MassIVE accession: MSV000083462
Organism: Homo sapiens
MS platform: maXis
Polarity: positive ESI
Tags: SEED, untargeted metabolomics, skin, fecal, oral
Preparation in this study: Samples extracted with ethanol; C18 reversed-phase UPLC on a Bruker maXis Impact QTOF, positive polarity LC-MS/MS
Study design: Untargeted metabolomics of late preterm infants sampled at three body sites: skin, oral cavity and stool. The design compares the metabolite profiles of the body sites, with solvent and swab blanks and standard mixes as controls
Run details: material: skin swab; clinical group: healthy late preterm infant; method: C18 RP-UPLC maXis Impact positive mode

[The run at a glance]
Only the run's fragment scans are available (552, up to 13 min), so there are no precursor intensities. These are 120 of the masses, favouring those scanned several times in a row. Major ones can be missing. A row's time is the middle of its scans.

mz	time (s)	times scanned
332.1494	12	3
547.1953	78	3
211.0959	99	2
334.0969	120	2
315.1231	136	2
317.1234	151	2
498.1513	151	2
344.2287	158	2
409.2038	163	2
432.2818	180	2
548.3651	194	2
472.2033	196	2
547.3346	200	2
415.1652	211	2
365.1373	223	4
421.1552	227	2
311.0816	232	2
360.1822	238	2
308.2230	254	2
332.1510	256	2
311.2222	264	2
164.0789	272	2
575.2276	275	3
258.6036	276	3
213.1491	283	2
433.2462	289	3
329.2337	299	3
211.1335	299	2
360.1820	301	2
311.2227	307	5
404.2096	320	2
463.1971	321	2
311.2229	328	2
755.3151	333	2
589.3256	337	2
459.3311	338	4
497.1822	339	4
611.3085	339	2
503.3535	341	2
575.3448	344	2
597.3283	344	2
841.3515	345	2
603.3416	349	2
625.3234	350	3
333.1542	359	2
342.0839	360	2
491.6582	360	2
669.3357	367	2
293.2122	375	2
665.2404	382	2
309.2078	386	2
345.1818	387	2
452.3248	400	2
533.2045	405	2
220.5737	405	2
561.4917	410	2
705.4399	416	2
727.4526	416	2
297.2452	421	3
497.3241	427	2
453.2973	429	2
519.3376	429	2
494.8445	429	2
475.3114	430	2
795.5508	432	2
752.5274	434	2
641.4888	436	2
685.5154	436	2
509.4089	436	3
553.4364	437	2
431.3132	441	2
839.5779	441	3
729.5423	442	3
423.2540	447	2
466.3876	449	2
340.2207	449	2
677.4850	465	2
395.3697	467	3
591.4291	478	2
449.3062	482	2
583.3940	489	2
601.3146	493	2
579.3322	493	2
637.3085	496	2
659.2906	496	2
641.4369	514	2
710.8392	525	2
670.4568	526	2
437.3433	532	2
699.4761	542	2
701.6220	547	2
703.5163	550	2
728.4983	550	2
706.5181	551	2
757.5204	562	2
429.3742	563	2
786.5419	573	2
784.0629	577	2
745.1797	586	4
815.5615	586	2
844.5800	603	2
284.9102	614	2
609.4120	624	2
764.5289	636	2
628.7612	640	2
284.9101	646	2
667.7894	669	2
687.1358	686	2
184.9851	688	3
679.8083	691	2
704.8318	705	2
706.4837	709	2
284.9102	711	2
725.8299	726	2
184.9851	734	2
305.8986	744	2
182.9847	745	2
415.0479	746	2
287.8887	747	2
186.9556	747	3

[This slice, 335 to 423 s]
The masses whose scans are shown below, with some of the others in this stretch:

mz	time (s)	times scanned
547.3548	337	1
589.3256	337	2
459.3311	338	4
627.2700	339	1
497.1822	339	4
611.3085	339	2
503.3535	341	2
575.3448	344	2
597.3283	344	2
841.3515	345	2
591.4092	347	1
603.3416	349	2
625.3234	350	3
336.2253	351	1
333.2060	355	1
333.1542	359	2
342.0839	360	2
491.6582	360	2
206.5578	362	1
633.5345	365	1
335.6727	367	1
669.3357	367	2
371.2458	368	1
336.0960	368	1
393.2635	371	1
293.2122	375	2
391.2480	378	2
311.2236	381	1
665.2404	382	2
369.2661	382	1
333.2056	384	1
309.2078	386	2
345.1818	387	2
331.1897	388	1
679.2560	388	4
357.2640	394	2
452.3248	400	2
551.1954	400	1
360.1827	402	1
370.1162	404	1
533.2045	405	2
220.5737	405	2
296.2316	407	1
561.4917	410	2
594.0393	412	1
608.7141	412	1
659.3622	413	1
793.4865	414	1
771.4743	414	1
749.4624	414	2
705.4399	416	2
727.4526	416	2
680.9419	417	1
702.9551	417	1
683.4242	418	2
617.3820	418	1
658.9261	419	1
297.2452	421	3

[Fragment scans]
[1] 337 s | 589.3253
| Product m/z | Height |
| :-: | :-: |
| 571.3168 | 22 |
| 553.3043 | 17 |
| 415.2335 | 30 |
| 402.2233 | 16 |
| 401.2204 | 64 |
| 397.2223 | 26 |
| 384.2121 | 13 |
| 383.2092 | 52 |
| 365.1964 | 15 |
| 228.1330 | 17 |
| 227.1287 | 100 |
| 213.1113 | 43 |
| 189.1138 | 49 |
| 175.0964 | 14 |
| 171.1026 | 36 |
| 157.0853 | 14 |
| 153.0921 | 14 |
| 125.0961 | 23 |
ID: Tentative composition C29H49O12+.
Assigned peaks:
125.0961 C8H13O+
153.0921 C9H13O2+
157.0853 C8H13O3+
171.1026 C9H15O3+
175.0964 C8H15O4+
189.1138 C9H17O4+
213.1113 C11H17O4+
227.1287 C12H19O4+
365.1964 C20H29O6+
383.2092 C20H31O7+
397.2223 C21H33O7+
401.2204 C20H33O8+
415.2335 C21H35O8+
553.3043 C29H45O10+
571.3168 C29H47O11+

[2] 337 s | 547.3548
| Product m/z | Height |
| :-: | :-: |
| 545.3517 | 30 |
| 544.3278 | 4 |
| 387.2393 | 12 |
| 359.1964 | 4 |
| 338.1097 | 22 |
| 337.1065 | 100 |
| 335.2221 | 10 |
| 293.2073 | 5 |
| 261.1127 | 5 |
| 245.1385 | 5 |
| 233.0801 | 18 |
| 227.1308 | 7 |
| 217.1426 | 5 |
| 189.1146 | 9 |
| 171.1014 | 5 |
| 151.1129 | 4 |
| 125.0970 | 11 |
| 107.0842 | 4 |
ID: Tentative composition C28H51O10+. A better scan would help confirm this. Some main peaks are unassigned, so the spectrum may be mixed.

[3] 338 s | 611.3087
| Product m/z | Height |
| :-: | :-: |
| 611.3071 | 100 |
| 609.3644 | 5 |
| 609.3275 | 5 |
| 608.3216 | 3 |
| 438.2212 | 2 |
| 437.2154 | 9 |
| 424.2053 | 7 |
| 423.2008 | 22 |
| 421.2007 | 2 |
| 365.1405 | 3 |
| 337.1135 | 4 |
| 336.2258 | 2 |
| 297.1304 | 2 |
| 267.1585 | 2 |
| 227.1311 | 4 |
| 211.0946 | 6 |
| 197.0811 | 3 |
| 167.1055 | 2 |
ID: Tentative composition C29H48NaO12+.
Assigned peaks:
365.1405 C13H26NaO10+
421.2007 C17H34NaO10+
611.3071 C29H48NaO12+ (precursor)

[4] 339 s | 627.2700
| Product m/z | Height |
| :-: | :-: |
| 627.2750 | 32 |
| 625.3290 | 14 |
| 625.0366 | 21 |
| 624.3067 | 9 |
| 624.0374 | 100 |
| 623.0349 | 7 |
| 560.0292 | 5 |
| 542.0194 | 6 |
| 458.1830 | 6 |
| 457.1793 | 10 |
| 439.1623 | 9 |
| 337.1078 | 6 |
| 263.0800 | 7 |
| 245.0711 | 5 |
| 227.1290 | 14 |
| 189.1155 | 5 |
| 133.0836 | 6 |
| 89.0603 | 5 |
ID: Tentative composition C36H39N2O8+. Another ion of the same compound would help confirm this. Some main peaks are unassigned, so the spectrum may be mixed.

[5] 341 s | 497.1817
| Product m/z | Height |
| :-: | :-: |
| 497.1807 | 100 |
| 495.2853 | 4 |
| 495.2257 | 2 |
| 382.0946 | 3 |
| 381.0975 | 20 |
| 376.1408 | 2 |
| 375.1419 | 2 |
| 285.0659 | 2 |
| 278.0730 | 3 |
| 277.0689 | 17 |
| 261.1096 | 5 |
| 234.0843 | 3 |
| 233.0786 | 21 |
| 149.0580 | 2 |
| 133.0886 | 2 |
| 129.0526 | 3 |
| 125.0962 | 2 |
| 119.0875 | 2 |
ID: Likely formula C25H30O9 ([M+Na]+, ion C25H30NaO9+). Likely class: Benzene and substituted derivatives.
Assigned peaks:
119.0875 C9H11+
125.0962 C8H13O+
129.0526 C4H10NaO3+
149.0580 C7H10NaO2+
381.0975 C19H18NaO7+
497.1807 C25H30NaO9+ (precursor)

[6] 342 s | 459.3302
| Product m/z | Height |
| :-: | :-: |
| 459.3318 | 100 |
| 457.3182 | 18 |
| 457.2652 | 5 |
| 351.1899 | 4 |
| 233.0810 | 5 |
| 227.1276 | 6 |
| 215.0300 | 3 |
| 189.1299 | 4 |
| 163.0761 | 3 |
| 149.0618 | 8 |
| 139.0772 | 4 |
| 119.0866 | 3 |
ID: Candidate ion formulas, none certain: C25H47O7+ 0.33.

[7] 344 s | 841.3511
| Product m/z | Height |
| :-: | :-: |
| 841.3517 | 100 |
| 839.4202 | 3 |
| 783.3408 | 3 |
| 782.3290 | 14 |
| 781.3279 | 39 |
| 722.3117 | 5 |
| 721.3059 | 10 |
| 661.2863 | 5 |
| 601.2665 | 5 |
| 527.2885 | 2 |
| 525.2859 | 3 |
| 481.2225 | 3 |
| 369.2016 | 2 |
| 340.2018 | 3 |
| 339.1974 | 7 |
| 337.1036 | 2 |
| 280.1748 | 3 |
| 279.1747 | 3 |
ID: Precursor loses C2H4O2 to 781.3279, C6H12O6 to 661.2863.

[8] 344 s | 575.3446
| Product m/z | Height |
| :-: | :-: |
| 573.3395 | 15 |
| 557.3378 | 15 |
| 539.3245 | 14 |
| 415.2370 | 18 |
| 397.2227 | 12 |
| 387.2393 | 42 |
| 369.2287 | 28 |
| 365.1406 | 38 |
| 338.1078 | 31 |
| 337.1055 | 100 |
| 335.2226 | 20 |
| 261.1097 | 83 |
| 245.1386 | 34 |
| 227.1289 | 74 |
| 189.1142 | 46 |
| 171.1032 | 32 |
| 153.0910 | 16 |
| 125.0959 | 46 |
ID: Tentative composition C29H51O11+.
Assigned peaks:
125.0959 C8H13O+
153.0910 C9H13O2+
171.1032 C9H15O3+
189.1142 C9H17O4+
227.1289 C12H19O4+
245.1386 C12H21O5+
261.1097 C15H17O4+
335.2226 C20H31O4+
365.1406 C15H25O10+
369.2287 C20H33O6+
387.2393 C20H35O7+
397.2227 C21H33O7+
415.2370 C21H35O8+
539.3245 C29H47O9+
557.3378 C29H49O10+

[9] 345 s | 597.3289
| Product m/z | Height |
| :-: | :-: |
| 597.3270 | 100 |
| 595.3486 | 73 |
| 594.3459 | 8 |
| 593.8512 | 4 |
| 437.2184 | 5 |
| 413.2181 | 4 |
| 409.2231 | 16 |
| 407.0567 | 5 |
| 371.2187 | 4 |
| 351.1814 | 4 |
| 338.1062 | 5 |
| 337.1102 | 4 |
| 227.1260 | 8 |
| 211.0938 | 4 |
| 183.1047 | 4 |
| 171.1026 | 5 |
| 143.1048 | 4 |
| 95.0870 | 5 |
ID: Tentative composition C29H50NaO11+.

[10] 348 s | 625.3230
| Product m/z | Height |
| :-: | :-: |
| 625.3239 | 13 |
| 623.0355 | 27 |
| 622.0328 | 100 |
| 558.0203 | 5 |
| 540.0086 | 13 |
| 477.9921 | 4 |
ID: Tentative composition C30H50NaO12+. A better scan would help confirm this. Some main peaks are unassigned, so the spectrum may be mixed.

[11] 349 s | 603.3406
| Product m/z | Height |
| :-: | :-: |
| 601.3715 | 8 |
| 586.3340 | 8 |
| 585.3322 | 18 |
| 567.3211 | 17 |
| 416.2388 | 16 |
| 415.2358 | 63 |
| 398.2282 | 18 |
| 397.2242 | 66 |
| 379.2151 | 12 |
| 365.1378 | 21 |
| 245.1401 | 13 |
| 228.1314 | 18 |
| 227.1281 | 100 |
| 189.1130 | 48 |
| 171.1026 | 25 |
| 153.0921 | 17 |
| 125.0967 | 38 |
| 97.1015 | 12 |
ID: Tentative composition C30H51O12+.
Assigned peaks:
97.1015 C7H13+
125.0967 C8H13O+
153.0921 C9H13O2+
171.1026 C9H15O3+
189.1130 C9H17O4+
227.1281 C12H19O4+
245.1401 C12H21O5+
379.2151 C21H31O6+
397.2242 C21H33O7+
415.2358 C21H35O8+
567.3211 C30H47O10+
585.3322 C30H49O11+

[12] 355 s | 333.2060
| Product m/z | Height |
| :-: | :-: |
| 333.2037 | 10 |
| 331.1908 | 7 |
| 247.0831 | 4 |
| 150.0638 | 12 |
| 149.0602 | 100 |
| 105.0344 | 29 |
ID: Tentative composition C18H30NaO4+. Another ion of the same compound would help confirm this.
Assigned peaks:
105.0344 C7H5O+
149.0602 C9H9O2+
333.2037 C18H30NaO4+ (precursor)

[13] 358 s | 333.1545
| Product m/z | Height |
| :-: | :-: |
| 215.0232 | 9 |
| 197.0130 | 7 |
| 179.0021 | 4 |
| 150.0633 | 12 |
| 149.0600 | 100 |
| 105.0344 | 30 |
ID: [M+NH4]+ of C18H18O5; best candidate, uncertain: Diethylene glycol dibenzoate, O=C(OCCOCCOC(=O)c1ccccc1)c1ccccc1. What was isolated is the M+1 isotope of that ion.

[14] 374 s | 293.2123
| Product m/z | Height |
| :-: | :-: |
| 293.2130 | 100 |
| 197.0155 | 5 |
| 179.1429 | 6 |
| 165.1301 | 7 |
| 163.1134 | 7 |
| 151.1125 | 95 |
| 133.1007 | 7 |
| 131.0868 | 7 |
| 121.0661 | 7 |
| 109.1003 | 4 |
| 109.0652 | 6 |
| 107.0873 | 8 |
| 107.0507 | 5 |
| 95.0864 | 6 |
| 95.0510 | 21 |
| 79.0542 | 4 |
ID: Ion formula C18H29O3+; adduct and structure open. A better scan would help confirm this.
Assigned peaks:
79.0542 C6H7+
95.0510 C6H7O+
95.0864 C7H11+
107.0507 C7H7O+
107.0873 C8H11+
109.0652 C7H9O+
109.1003 C8H13+
121.0661 C8H9O+
131.0868 C10H11+
133.1007 C10H13+
151.1125 C10H15O+
163.1134 C11H15O+
179.1429 C12H19O+
293.2130 C18H29O3+ (precursor)

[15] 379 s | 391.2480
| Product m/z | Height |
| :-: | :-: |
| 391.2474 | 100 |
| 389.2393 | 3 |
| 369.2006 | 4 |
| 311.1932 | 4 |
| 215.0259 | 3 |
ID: Tentative composition C23H35O5+. A better scan would help confirm this.

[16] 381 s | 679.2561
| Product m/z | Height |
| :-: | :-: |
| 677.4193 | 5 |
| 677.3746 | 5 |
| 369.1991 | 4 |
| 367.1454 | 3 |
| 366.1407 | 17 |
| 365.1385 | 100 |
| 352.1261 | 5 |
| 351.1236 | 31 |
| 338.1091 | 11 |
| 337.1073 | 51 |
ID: Likely formula C19H20O5 ([2M+Na]+, ion C38H40NaO10+). Another ion of the same compound would help confirm this.

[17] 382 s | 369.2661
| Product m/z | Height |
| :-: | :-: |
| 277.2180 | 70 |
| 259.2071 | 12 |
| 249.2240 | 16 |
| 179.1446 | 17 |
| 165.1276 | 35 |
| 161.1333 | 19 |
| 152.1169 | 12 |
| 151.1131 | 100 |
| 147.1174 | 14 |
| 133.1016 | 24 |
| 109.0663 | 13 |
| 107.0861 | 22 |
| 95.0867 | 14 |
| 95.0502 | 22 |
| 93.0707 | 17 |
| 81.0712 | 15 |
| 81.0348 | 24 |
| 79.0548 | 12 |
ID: Likely the lipid MG 18:3;O (C21H36O5, [M+H]+).
Assigned peaks:
79.0548 C6H7+
81.0348 C5H5O+
81.0712 C6H9+
93.0707 C7H9+
95.0502 C6H7O+
95.0867 C7H11+
107.0861 C8H11+
109.0663 C7H9O+
133.1016 C10H13+
147.1174 C11H15+
151.1131 C10H15O+
161.1333 C12H17+
165.1276 C11H17O+
179.1446 C12H19O+
249.2240 C17H29O+
259.2071 C18H27O+
277.2180 C18H29O2+

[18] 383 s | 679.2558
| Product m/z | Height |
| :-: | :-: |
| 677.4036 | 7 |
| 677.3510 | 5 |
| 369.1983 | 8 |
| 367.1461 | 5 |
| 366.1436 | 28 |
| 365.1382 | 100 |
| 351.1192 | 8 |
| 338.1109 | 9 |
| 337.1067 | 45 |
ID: Likely formula C19H20O5 ([2M+Na]+, ion C38H40NaO10+). Likely class: Benzene and substituted derivatives. Another ion of the same compound would help confirm this.

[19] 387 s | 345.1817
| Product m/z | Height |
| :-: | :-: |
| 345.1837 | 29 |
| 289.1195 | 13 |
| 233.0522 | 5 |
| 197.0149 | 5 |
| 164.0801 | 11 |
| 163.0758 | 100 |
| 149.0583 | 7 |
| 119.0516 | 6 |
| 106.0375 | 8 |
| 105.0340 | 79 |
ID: Likely formula C15H31O5P ([M+Na]+, ion C15H31NaO5P+). Likely class: Organic phosphonic acids and derivatives. A better scan would help confirm this.
Assigned peaks:
105.0340 C7H5O+
163.0758 C10H11O2+
289.1195 C11H23NaO5P+
345.1837 C15H31NaO5P+ (precursor)
Ranked candidates for C15H31O5P [M+Na]+:
butyl 3-dibutoxyphosphorylpropanoate, CCCCOC(=O)CCP(=O)(OCCCC)OCCCC: 0.33
butyl 2-dibutoxyphosphorylpropanoate, CCCCOC(=O)C(C)P(=O)(OCCCC)OCCCC: 0.05
something else: 0.62

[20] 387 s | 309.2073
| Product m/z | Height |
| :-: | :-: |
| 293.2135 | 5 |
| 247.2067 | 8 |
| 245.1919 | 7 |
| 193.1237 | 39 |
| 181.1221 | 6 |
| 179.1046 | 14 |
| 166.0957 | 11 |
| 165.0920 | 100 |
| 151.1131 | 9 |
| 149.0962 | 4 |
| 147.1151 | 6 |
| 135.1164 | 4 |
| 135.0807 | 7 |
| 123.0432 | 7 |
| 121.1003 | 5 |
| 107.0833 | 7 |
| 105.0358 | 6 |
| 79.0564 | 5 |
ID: Likely formula C18H28O4 ([M+H]+, ion C18H29O4+). A better scan would help confirm this.
Assigned peaks:
121.1003 C9H13+
123.0432 C7H7O2+
135.0807 C9H11O+
135.1164 C10H15+
149.0962 C10H13O+
151.1131 C10H15O+
165.0920 C10H13O2+
181.1221 C11H17O2+
193.1237 C12H17O2+
245.1919 C17H25O+
247.2067 C17H27O+

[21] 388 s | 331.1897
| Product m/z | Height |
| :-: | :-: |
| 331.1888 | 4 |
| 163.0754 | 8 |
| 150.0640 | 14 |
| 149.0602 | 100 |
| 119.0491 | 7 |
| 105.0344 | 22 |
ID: Comes out with scan 20, and the two masses fit one molecule, C18H28O4, as [M+H]+ there and [M+Na]+ here. [M+Na]+ of C18H28O4; best candidate, uncertain: 2-(2-heptoxyethoxy)ethyl benzoate, CCCCCCCOCCOCCOC(=O)c1ccccc1.
Assigned peaks:
105.0344 C7H5O+
119.0491 C8H7O+
149.0602 C9H9O2+
163.0754 C10H11O2+
331.1888 C18H28NaO4+ (precursor)
Ranked candidates for C18H28O4 [M+Na]+:
2-(2-heptoxyethoxy)ethyl benzoate, CCCCCCCOCCOCCOC(=O)c1ccccc1: 0.58
something else: 0.42

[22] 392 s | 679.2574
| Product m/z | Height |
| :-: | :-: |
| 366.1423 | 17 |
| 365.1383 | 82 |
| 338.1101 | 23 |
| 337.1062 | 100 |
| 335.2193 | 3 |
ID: Candidate ion formulas, none certain: C33H43O15+ 0.29; C31H44NaO15+ 0.11; C28H43N2O17+ 0.09.

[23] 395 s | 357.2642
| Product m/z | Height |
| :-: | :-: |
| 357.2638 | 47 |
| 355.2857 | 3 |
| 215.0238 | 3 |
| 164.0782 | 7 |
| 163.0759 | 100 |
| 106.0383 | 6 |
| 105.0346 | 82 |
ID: Candidate ion formulas, none certain: C21H33N4O+ 0.12.

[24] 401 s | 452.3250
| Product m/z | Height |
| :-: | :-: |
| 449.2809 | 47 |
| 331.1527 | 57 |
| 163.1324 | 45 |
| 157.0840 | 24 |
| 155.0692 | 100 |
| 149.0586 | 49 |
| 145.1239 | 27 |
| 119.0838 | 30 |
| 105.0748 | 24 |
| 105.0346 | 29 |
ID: Likely Bis[2-(2-butoxyethoxy)ethyl] hexandioate, CCCCOCCOCCOC(=O)CCCCC(=O)OCCOCCOCCCC or a close isomer (C22H42O8, [M+NH4]+). A better scan would help confirm this.
Assigned peaks:
105.0346 C7H5O+
145.1239 C8H17O2+
149.0586 C9H9O2+
155.0692 C8H11O3+
163.1324 C8H19O3+
Ranked candidates for C22H42O8 [M+NH4]+:
Bis[2-(2-butoxyethoxy)ethyl] hexandioate, CCCCOCCOCCOC(=O)CCCCC(=O)OCCOCCOCCCC: 0.42
bis[2-[2-(2-methylpropoxy)ethoxy]ethyl] hexanedioate, CC(C)COCCOCCOC(=O)CCCCC(=O)OCCOCCOCC(C)C: 0.07
bis[2-(2-butoxyethoxy)ethyl] 2-propylpropanedioate, CCCCOCCOCCOC(=O)C(CCC)C(=O)OCCOCCOCCCC: 0.04
CC(C)(C)OCCOCCOC(=O)CCCCC(=O)OCCOCCOC(C)(C)C: 0.03
bis[2-(2-butoxyethoxy)ethyl] 3-methylpentanedioate, CCCCOCCOCCOC(=O)CC(C)CC(=O)OCCOCCOCCCC: 0.03
something else: 0.41

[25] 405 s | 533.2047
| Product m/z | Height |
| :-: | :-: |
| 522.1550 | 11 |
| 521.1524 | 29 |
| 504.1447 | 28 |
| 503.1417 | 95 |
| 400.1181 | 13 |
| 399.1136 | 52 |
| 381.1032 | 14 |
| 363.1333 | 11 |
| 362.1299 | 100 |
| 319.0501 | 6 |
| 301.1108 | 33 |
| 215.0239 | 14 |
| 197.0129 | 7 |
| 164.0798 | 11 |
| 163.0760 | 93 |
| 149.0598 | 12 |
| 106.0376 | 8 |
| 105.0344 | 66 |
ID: Tentative composition C26H26FN8O4+. The call may need more than this one scan.
Ranked candidates for C26H25FN8O4 [M+H]+:
C#CCN(Cc1cc2c(=O)[nH]c(C)nc2cc1C)c1ccc(C(=O)NC(CCc2nn[nH]n2)C(=O)O)c(F)c1: 0.36
something else: 0.64

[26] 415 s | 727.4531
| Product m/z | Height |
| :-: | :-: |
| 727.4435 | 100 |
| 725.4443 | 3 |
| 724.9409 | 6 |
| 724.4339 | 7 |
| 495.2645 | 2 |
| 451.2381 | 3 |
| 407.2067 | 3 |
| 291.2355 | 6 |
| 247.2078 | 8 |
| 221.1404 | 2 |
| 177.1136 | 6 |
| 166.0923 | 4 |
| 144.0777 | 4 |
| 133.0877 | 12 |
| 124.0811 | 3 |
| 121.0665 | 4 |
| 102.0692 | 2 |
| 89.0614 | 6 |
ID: Low-mass fragments fit 89.0614 C4H9O2+. Often a marker: 89.0614 (polyethylene glycol unit); isomers are possible.

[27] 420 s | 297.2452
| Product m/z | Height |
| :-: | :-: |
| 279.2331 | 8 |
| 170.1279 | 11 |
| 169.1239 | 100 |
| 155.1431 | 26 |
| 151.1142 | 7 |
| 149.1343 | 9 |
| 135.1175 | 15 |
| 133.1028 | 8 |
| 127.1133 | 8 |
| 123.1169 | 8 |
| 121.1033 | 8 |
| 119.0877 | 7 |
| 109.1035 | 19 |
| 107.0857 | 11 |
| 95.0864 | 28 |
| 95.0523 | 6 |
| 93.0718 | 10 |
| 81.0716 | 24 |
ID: Ion formula C18H33O3+; adduct and structure open. A better scan would help confirm this.
Assigned peaks:
81.0716 C6H9+
93.0718 C7H9+
95.0864 C7H11+
107.0857 C8H11+
121.1033 C9H13+
123.1169 C9H15+
127.1133 C8H15O+
133.1028 C10H13+
135.1175 C10H15+
149.1343 C11H17+
155.1431 C10H19O+
169.1239 C10H17O2+
279.2331 C18H31O2+

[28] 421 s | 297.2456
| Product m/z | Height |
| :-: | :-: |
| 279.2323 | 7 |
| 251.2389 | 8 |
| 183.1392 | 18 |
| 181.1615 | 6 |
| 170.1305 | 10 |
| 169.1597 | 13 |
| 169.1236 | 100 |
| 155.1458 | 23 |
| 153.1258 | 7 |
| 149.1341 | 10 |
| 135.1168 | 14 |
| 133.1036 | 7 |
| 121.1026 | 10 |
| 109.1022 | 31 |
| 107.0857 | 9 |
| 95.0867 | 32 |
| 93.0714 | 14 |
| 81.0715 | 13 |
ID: Ion formula C18H33O3+; adduct and structure open. A better scan would help confirm this.
Assigned peaks:
81.0715 C6H9+
93.0714 C7H9+
95.0867 C7H11+
107.0857 C8H11+
109.1022 C8H13+
121.1026 C9H13+
135.1168 C10H15+
149.1341 C11H17+
153.1258 C10H17O+
169.1236 C10H17O2+
169.1597 C11H21O+
183.1392 C11H19O2+
251.2389 C17H31O+
279.2323 C18H31O2+

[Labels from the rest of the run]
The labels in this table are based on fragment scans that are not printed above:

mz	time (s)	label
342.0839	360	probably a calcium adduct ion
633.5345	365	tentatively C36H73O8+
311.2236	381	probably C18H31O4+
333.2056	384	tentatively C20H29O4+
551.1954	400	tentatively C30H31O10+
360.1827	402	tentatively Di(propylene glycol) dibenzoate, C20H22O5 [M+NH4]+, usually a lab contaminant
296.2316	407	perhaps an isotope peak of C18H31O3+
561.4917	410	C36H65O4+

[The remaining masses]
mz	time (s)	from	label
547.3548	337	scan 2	tentatively C28H51O10+ (the spectrum may be mixed)
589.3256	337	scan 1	tentatively C29H49O12+
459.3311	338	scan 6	no label
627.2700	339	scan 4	tentatively C36H39N2O8+ (the spectrum may be mixed)
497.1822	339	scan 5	probably C25H30O9 [M+Na]+
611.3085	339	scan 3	tentatively C29H48NaO12+
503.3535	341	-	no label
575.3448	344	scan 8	tentatively C29H51O11+
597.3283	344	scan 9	tentatively C29H50NaO11+
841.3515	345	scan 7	no label
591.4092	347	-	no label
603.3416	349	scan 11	tentatively C30H51O12+
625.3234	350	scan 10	tentatively C30H50NaO12+ (the spectrum may be mixed)
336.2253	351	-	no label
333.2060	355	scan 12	tentatively C18H30NaO4+
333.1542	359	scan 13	perhaps an isotope peak of C18H22NO5+
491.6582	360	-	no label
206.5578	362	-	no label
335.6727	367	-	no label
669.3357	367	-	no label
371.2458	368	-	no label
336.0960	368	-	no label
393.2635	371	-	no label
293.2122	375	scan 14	probably C18H29O3+
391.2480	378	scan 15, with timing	tentatively C23H35O5+, though it may just be [M+Na]+ of the molecule that gives 369.2661 (likely MG 18:3;O)
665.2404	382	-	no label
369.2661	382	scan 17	likely MG 18:3;O, C21H36O5 [M+H]+
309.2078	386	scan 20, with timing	probably [M+H]+ of the molecule that gives 331.1897 (tentatively 2-(2-heptoxyethoxy)ethyl benzoate), usually a lab contaminant
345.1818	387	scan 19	probably C15H31O5P [M+Na]+
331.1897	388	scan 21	tentatively 2-(2-heptoxyethoxy)ethyl benzoate, C18H28O4 [M+Na]+, usually a lab contaminant
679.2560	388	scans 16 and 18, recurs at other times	probably C19H20O5 [2M+Na]+ (perhaps background, or a peak's tail)
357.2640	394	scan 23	no label
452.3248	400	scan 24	likely Bis[2-(2-butoxyethoxy)ethyl] hexandioate or an isomer, C22H42O8 [M+NH4]+, usually a lab contaminant
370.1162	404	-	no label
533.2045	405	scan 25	tentatively C26H26FN8O4+
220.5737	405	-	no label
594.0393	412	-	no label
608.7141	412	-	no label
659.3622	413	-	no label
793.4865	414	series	probably a PEG-type polymer or detergent, in a series with steps of C2H4O
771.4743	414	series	probably a PEG-type polymer or detergent, in a series with steps of C2H4O
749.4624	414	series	probably a PEG-type polymer or detergent, in a series with steps of C2H4O
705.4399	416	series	probably a PEG-type polymer or detergent, in a series with steps of C2H4O
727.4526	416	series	probably a PEG-type polymer or detergent, in a series with steps of C2H4O
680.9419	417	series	probably a PEG-type polymer or detergent, in a series with steps of C2H4O
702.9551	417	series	probably a PEG-type polymer or detergent, in a series with steps of C2H4O
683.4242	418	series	probably a PEG-type polymer or detergent, in a series with steps of C2H4O
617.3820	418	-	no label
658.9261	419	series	probably a PEG-type polymer or detergent, in a series with steps of C2H4O
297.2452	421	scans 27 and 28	probably C18H33O3+

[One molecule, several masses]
- At 388 s, 2 masses probably come from one molecule, tentatively 2-(2-heptoxyethoxy)ethyl benzoate (C18H28O4), usually a lab contaminant: 331.1897 [M+Na]+ and 309.2078 [M+H]+.